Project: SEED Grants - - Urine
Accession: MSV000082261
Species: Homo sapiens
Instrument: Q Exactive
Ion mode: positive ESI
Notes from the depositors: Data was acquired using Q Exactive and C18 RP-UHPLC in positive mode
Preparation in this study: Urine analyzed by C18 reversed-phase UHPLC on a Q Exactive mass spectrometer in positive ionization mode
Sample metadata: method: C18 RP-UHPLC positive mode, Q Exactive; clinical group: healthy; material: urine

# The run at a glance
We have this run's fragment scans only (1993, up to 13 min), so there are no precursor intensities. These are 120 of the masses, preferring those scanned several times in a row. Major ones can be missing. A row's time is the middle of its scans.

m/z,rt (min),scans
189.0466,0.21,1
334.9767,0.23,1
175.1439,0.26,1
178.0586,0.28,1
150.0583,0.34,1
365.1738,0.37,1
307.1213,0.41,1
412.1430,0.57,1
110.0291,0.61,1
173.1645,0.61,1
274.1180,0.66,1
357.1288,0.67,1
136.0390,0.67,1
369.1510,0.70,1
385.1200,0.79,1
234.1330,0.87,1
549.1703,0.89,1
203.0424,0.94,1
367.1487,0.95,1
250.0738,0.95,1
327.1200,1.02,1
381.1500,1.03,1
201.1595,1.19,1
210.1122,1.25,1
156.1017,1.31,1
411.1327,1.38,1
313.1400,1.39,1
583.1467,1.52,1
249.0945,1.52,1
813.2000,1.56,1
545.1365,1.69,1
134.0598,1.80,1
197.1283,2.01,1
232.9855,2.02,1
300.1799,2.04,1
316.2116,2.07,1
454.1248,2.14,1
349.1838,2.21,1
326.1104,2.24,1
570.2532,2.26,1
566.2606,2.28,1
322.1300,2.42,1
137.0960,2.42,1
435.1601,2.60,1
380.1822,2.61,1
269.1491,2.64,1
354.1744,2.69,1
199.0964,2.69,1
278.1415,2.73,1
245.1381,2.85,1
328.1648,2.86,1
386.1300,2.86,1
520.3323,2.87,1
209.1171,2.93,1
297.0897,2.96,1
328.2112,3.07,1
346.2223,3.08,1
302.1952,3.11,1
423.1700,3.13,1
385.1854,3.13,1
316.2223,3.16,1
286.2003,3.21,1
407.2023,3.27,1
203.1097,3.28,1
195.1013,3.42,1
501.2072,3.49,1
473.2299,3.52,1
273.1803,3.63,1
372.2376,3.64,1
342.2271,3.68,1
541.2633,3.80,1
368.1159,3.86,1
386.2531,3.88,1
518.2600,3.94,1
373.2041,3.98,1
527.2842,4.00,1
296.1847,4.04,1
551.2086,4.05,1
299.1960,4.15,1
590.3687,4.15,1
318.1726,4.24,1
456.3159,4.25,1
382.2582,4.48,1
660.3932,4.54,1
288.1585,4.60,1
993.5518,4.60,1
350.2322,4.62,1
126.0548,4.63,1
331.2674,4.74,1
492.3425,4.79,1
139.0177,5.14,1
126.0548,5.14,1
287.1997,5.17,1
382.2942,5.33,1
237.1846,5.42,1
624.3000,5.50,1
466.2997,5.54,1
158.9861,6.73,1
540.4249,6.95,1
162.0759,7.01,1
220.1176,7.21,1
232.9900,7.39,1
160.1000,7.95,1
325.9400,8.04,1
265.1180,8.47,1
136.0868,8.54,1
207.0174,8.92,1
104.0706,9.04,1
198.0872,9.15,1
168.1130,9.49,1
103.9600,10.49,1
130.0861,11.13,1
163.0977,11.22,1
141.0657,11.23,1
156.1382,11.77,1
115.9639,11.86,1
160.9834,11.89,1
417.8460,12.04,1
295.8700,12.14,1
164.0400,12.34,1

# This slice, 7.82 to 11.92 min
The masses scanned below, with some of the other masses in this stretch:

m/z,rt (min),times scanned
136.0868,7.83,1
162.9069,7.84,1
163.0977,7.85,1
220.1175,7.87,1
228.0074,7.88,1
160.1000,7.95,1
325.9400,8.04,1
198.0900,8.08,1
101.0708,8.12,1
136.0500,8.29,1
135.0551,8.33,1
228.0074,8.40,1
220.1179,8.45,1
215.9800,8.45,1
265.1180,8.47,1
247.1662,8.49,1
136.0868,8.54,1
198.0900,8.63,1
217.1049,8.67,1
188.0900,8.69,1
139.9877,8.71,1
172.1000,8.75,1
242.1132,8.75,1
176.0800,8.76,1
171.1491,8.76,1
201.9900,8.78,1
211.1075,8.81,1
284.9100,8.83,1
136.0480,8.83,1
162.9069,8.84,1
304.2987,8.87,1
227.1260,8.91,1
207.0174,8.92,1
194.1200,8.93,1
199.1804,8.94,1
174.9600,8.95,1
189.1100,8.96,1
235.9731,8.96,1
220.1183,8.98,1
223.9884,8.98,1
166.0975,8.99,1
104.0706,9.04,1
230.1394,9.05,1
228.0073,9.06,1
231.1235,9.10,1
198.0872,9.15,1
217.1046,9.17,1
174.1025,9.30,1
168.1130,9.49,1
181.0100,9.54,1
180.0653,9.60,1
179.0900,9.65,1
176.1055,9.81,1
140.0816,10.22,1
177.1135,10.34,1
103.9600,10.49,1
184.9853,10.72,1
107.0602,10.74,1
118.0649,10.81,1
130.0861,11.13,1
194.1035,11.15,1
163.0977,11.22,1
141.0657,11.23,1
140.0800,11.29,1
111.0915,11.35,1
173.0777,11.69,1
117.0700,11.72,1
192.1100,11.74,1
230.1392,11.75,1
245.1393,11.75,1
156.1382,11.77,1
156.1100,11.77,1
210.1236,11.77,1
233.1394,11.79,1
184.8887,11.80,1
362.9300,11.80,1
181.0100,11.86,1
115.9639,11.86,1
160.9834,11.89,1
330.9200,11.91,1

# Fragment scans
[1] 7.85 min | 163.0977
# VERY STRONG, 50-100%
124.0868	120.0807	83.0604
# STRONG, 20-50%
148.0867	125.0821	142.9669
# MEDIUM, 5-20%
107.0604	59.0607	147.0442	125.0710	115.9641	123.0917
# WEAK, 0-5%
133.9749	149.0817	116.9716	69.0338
Tentative composition C8H11N4+. Confidence 0.73.
Peak formulas, by exact mass:
149.0817 C7H9N4+ loss of CH2
125.0821 C5H9N4+ loss of C3H2
124.0868 C6H10N3+ loss of C2HN
123.0917 C7H11N2+ loss of CN2
107.0604 C6H7N2+ loss of C2H4N2
83.0604 C4H7N2+ loss of C4H4N2
59.0607 C2H7N2+

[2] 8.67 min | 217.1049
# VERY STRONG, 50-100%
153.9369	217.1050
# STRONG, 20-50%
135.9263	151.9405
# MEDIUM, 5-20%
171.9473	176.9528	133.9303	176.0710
Likely inorganic or metal-containing ion. Confidence 0.80.

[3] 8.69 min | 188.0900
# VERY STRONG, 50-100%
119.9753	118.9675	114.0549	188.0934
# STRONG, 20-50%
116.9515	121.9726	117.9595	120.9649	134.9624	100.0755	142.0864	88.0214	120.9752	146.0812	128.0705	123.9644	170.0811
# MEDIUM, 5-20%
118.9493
By mass alone: 170.0811 C8H12NO3+, 146.0812 C6H12NO3+, 142.0864 C7H12NO2+, 128.0705 C6H10NO2+, 114.0549 C5H8NO2+, 100.0755 C5H10NO+.

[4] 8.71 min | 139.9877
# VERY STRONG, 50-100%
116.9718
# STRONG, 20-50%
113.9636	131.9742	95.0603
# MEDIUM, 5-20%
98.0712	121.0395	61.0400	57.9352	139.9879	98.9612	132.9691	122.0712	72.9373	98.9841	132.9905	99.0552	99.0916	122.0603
Likely inorganic or metal-containing ion. A better scan would help confirm this. Confidence 0.78.

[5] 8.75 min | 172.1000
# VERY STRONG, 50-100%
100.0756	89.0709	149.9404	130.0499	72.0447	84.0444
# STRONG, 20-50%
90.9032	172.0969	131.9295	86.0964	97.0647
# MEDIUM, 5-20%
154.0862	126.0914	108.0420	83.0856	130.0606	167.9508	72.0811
Unassigned.

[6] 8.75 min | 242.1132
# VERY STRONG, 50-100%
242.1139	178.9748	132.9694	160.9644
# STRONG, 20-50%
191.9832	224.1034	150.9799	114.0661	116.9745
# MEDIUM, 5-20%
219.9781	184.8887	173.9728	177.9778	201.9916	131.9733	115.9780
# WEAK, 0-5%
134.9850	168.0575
Likely inorganic or metal-containing ion. Confidence 0.80.

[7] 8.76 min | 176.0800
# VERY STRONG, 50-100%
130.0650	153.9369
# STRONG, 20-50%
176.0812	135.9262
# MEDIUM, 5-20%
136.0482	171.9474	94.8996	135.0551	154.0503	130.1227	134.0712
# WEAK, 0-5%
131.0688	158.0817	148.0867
By mass alone: 134.0712 C7H8N3+, 130.0650 C9H8N+. Often a marker: 130.0650 (indole methylene); isomers are possible.

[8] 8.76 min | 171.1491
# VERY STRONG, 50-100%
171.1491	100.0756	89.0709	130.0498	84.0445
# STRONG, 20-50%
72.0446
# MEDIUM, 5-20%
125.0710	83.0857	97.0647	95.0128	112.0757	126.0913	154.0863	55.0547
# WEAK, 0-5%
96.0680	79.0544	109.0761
Tentatively 3-Cyclohexyl-1,1-dimethylurea, CN(C)C(=O)NC1CCCCC1 or a related isomer (C9H18N2O, [M+H]+). Confidence 0.55.
Peak formulas, by exact mass:
171.1491 precursor
126.0913 C7H12NO+ loss of C2H7N
112.0757 C6H10NO+ loss of C3H9N
109.0761 C6H9N2+
100.0756 C5H10NO+ loss of C4H9N
97.0647 C6H9O+ loss of C3H10N2
89.0709 C3H9N2O+ loss of C6H10
84.0445 C4H6NO+ loss of C5H13N
83.0857 C6H11+ loss of C3H8N2O
79.0544 C6H7+
72.0446 C3H6NO+ loss of C6H13N
55.0547 C4H7+
Ranked candidates for C9H18N2O [M+H]+:
3-Cyclohexyl-1,1-dimethylurea, CN(C)C(=O)NC1CCCCC1 (0.44)
something else (0.56)

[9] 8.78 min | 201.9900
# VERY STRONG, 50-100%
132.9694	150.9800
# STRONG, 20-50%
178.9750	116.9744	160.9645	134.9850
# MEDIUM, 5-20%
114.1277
Likely inorganic or metal-containing ion. Confidence 0.80.

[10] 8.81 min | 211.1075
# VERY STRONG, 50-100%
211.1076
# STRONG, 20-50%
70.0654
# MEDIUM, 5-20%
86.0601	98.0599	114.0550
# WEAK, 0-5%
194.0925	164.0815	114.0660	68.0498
Tentatively Cyclic-Pro-hyp, O=C1C2CC(O)CN2C(=O)C2CCCN12 or a related isomer (C10H14N2O3, [M+H]+). Confidence 0.61. Likely class: Carboxylic acids and derivatives.
Peak formulas, by exact mass:
211.1076 precursor
114.0550 C5H8NO2+ loss of C5H7NO
98.0599 C5H8NO+
86.0601 C4H8NO+
70.0654 C4H8N+
68.0498 C4H6N+

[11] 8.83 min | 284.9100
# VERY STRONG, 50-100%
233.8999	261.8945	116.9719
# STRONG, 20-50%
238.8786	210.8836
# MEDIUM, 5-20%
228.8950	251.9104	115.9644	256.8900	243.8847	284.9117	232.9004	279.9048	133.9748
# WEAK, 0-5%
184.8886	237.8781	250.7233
Likely inorganic or metal-containing ion. Confidence 0.80.

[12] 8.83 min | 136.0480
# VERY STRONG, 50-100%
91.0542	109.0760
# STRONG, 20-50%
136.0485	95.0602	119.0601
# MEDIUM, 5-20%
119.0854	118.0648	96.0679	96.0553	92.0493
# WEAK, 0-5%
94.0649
By mass alone: 96.0553 C4H6N3+.

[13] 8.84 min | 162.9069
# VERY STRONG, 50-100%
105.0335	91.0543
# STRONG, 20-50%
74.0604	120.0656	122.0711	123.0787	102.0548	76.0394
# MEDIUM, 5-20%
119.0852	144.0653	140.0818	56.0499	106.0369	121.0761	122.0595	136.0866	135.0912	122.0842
Unassigned.

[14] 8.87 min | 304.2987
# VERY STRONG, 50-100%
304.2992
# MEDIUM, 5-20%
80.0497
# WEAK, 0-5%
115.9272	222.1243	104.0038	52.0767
Tentative composition C21H38N+.

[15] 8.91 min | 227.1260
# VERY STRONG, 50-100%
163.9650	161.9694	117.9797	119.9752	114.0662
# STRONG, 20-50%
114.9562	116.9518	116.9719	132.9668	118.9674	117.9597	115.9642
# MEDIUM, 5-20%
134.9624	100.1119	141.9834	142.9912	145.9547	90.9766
Likely inorganic or metal-containing ion. Confidence 0.80.

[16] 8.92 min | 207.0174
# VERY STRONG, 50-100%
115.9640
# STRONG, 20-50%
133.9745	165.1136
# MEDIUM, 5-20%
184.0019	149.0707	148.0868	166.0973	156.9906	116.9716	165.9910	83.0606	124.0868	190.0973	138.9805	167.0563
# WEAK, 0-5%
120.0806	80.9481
By mass alone: 83.0606 C4H7N2+.

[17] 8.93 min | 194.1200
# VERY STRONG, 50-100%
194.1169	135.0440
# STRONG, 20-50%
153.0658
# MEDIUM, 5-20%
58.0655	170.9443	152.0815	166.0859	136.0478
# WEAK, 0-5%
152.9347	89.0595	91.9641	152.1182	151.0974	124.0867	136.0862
By mass alone: 89.0595 C4H9O2+, 58.0655 C3H8N+.

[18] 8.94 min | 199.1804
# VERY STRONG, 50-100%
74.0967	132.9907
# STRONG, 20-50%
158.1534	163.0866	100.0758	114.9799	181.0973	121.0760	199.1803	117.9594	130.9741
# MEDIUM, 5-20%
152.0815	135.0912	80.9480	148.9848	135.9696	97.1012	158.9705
Tentative composition C11H23N2O+. A better scan would help confirm this. Some main peaks are unassigned, so the spectrum may be mixed.

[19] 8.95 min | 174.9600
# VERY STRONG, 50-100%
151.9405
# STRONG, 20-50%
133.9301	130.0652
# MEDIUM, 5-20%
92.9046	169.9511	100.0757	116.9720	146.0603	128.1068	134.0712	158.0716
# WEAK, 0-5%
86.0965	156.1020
Likely inorganic or metal-containing ion. A better scan would help confirm this. Confidence 0.78.

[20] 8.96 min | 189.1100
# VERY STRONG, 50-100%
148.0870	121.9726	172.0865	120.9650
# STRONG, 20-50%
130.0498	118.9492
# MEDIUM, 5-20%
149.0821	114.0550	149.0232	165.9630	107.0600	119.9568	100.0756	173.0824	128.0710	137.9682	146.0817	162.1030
By mass alone: 146.0817 C6H12NO3+, 130.0498 C5H8NO3+, 128.0710 C6H10NO2+, 114.0550 C5H8NO2+, 107.0600 C6H7N2+.

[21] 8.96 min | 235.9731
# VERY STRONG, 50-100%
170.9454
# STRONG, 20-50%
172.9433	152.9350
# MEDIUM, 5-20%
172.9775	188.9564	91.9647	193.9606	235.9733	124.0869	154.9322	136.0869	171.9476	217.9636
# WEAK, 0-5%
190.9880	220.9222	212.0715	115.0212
Likely inorganic or metal-containing ion. Confidence 0.80.

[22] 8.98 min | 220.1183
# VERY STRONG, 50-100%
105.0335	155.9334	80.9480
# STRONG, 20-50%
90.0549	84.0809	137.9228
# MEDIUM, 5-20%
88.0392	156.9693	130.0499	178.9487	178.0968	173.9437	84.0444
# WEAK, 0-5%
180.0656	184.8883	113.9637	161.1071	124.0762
Tentatively pantothenic acid, CC(C)(CO)C(O)C(=O)NCCC(=O)O (C9H17NO5, [M+H]+). Some main peaks are unassigned, so the spectrum may be mixed.

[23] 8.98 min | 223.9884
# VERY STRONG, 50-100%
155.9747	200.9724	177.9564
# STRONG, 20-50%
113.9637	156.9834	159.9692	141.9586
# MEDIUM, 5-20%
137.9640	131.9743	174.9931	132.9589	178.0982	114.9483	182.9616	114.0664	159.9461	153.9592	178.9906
Likely inorganic or metal-containing ion. Confidence 0.80.

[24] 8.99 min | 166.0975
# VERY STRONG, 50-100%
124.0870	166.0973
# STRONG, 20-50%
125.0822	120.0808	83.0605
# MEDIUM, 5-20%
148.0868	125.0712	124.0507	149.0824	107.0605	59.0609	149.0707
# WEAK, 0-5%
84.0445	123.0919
Likely formula C8H11N3O ([M+H]+, ion C8H12N3O+). Confidence 0.87.
Peak formulas, by exact mass:
166.0973 precursor
149.0707 C8H9N2O+ loss of NH3
148.0868 C8H10N3+ loss of H2O
125.0712 C6H9N2O+ loss of C2H3N
124.0870 C6H10N3+ loss of C2H2O
124.0507 C5H6N3O+ loss of C3H6
123.0919 C7H11N2+ loss of HNCO
107.0605 C6H7N2+ loss of C2H5NO
84.0445 C4H6NO+ loss of C4H6N2
83.0605 C4H7N2+ loss of C4H5NO
59.0609 C2H7N2+
Ranked candidates for C8H11N3O [M+H]+:
N-(2,5-dimethylpyrimidin-4-yl)acetamide, CC(=O)Nc1nc(C)ncc1C (in silico) (0.09)
CC(=O)Nc1cnc(C)nc1C (in silico) (0.04)
CC(=O)Nc1nc(C)cnc1C (in silico) (0.04)
something else (0.83)

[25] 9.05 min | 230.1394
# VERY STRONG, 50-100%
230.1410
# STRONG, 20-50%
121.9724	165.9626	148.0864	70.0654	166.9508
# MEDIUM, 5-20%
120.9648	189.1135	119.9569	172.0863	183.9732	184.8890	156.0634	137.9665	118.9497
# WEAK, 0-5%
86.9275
Tentative composition C12H16N5+. The call may need more than this one scan.

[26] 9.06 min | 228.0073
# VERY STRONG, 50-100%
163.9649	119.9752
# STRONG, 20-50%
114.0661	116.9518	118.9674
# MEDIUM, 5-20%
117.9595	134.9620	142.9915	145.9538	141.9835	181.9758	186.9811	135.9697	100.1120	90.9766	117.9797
Likely inorganic or metal-containing ion. Confidence 0.80.

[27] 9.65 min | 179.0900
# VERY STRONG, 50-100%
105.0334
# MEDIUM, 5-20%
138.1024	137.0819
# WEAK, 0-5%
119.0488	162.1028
By mass alone: 137.0819 C6H9N4+.

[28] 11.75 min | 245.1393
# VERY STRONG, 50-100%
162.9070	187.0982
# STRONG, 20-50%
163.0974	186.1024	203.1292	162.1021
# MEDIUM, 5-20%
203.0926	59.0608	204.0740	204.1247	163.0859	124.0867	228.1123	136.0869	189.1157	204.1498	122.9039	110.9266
Losses from the precursor: C2H2O to 203.1292, C3H6 to 203.0926. By mass alone: 162.1021 C9H12N3+, 136.0869 C7H10N3+, 124.0867 C6H10N3+, 59.0608 C2H7N2+.

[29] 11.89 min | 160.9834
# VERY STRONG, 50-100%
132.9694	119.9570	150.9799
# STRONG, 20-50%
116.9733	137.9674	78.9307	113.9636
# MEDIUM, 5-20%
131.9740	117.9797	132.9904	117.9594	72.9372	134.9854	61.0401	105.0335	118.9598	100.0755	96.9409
Likely inorganic or metal-containing ion. Confidence 0.80.

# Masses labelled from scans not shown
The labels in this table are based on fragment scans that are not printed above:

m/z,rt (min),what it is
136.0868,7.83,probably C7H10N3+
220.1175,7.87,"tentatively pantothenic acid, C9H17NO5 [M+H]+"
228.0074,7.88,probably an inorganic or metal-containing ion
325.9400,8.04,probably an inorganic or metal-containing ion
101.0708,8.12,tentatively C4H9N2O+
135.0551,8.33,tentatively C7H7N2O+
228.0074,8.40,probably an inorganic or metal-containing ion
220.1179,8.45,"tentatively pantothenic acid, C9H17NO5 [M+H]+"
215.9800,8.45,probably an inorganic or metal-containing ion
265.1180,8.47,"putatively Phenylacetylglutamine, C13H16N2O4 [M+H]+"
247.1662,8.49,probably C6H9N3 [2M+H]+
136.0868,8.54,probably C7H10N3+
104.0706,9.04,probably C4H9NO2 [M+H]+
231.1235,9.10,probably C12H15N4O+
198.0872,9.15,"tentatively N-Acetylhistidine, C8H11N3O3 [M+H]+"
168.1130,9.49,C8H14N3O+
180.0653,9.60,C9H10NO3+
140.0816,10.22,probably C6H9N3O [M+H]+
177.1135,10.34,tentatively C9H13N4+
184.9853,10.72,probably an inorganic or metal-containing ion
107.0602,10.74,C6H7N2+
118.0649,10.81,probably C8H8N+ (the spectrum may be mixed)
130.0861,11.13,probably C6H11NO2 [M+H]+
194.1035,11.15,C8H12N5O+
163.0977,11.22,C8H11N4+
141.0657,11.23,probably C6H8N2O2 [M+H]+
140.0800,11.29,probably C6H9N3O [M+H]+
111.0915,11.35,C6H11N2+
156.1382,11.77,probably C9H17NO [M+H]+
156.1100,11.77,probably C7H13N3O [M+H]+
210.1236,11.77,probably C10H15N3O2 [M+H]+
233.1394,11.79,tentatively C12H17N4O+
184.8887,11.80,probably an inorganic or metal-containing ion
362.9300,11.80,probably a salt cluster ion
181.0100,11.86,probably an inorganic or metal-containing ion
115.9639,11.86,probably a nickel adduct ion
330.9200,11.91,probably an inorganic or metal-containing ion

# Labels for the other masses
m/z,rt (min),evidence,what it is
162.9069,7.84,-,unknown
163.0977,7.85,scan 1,tentatively C8H11N4+
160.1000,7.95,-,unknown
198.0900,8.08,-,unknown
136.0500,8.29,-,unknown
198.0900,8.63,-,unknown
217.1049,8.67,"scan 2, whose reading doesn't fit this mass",unknown
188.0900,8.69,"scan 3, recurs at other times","unknown (perhaps background, or a peak's tail)"
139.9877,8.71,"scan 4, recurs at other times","probably an inorganic or metal-containing ion (perhaps background, or a peak's tail)"
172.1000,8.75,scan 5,unknown
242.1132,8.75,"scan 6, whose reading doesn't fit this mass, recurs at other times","unknown (perhaps background, or a peak's tail)"
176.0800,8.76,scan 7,unknown
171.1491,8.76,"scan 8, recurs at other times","tentatively 3-Cyclohexyl-1,1-dimethylurea or an isomer, C9H18N2O [M+H]+ (perhaps background, or a peak's tail)"
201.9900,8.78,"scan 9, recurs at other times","probably an inorganic or metal-containing ion (perhaps background, or a peak's tail)"
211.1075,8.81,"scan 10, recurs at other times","tentatively Cyclic-Pro-hyp or an isomer, C10H14N2O3 [M+H]+ (perhaps background, or a peak's tail)"
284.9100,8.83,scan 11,probably an inorganic or metal-containing ion
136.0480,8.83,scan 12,unknown
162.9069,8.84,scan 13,unknown
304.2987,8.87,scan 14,tentatively C21H38N+
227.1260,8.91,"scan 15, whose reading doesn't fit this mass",unknown
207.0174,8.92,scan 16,unknown
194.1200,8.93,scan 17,unknown
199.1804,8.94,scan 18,tentatively C11H23N2O+ (the spectrum may be mixed)
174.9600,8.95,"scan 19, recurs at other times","probably an inorganic or metal-containing ion (perhaps background, or a peak's tail)"
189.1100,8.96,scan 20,unknown
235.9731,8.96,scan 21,probably an inorganic or metal-containing ion
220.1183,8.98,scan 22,"tentatively pantothenic acid, C9H17NO5 [M+H]+ (the spectrum may be mixed)"
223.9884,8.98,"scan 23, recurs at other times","probably an inorganic or metal-containing ion (perhaps background, or a peak's tail)"
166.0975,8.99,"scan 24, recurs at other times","probably C8H11N3O [M+H]+ (perhaps background, or a peak's tail)"
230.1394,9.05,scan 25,tentatively C12H16N5+
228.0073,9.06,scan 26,probably an inorganic or metal-containing ion
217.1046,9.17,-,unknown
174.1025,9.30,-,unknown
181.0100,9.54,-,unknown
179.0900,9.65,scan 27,unknown
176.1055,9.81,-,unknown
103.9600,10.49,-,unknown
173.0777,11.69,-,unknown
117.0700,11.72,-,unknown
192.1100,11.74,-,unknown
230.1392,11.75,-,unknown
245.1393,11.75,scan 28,unknown
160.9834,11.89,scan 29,probably an inorganic or metal-containing ion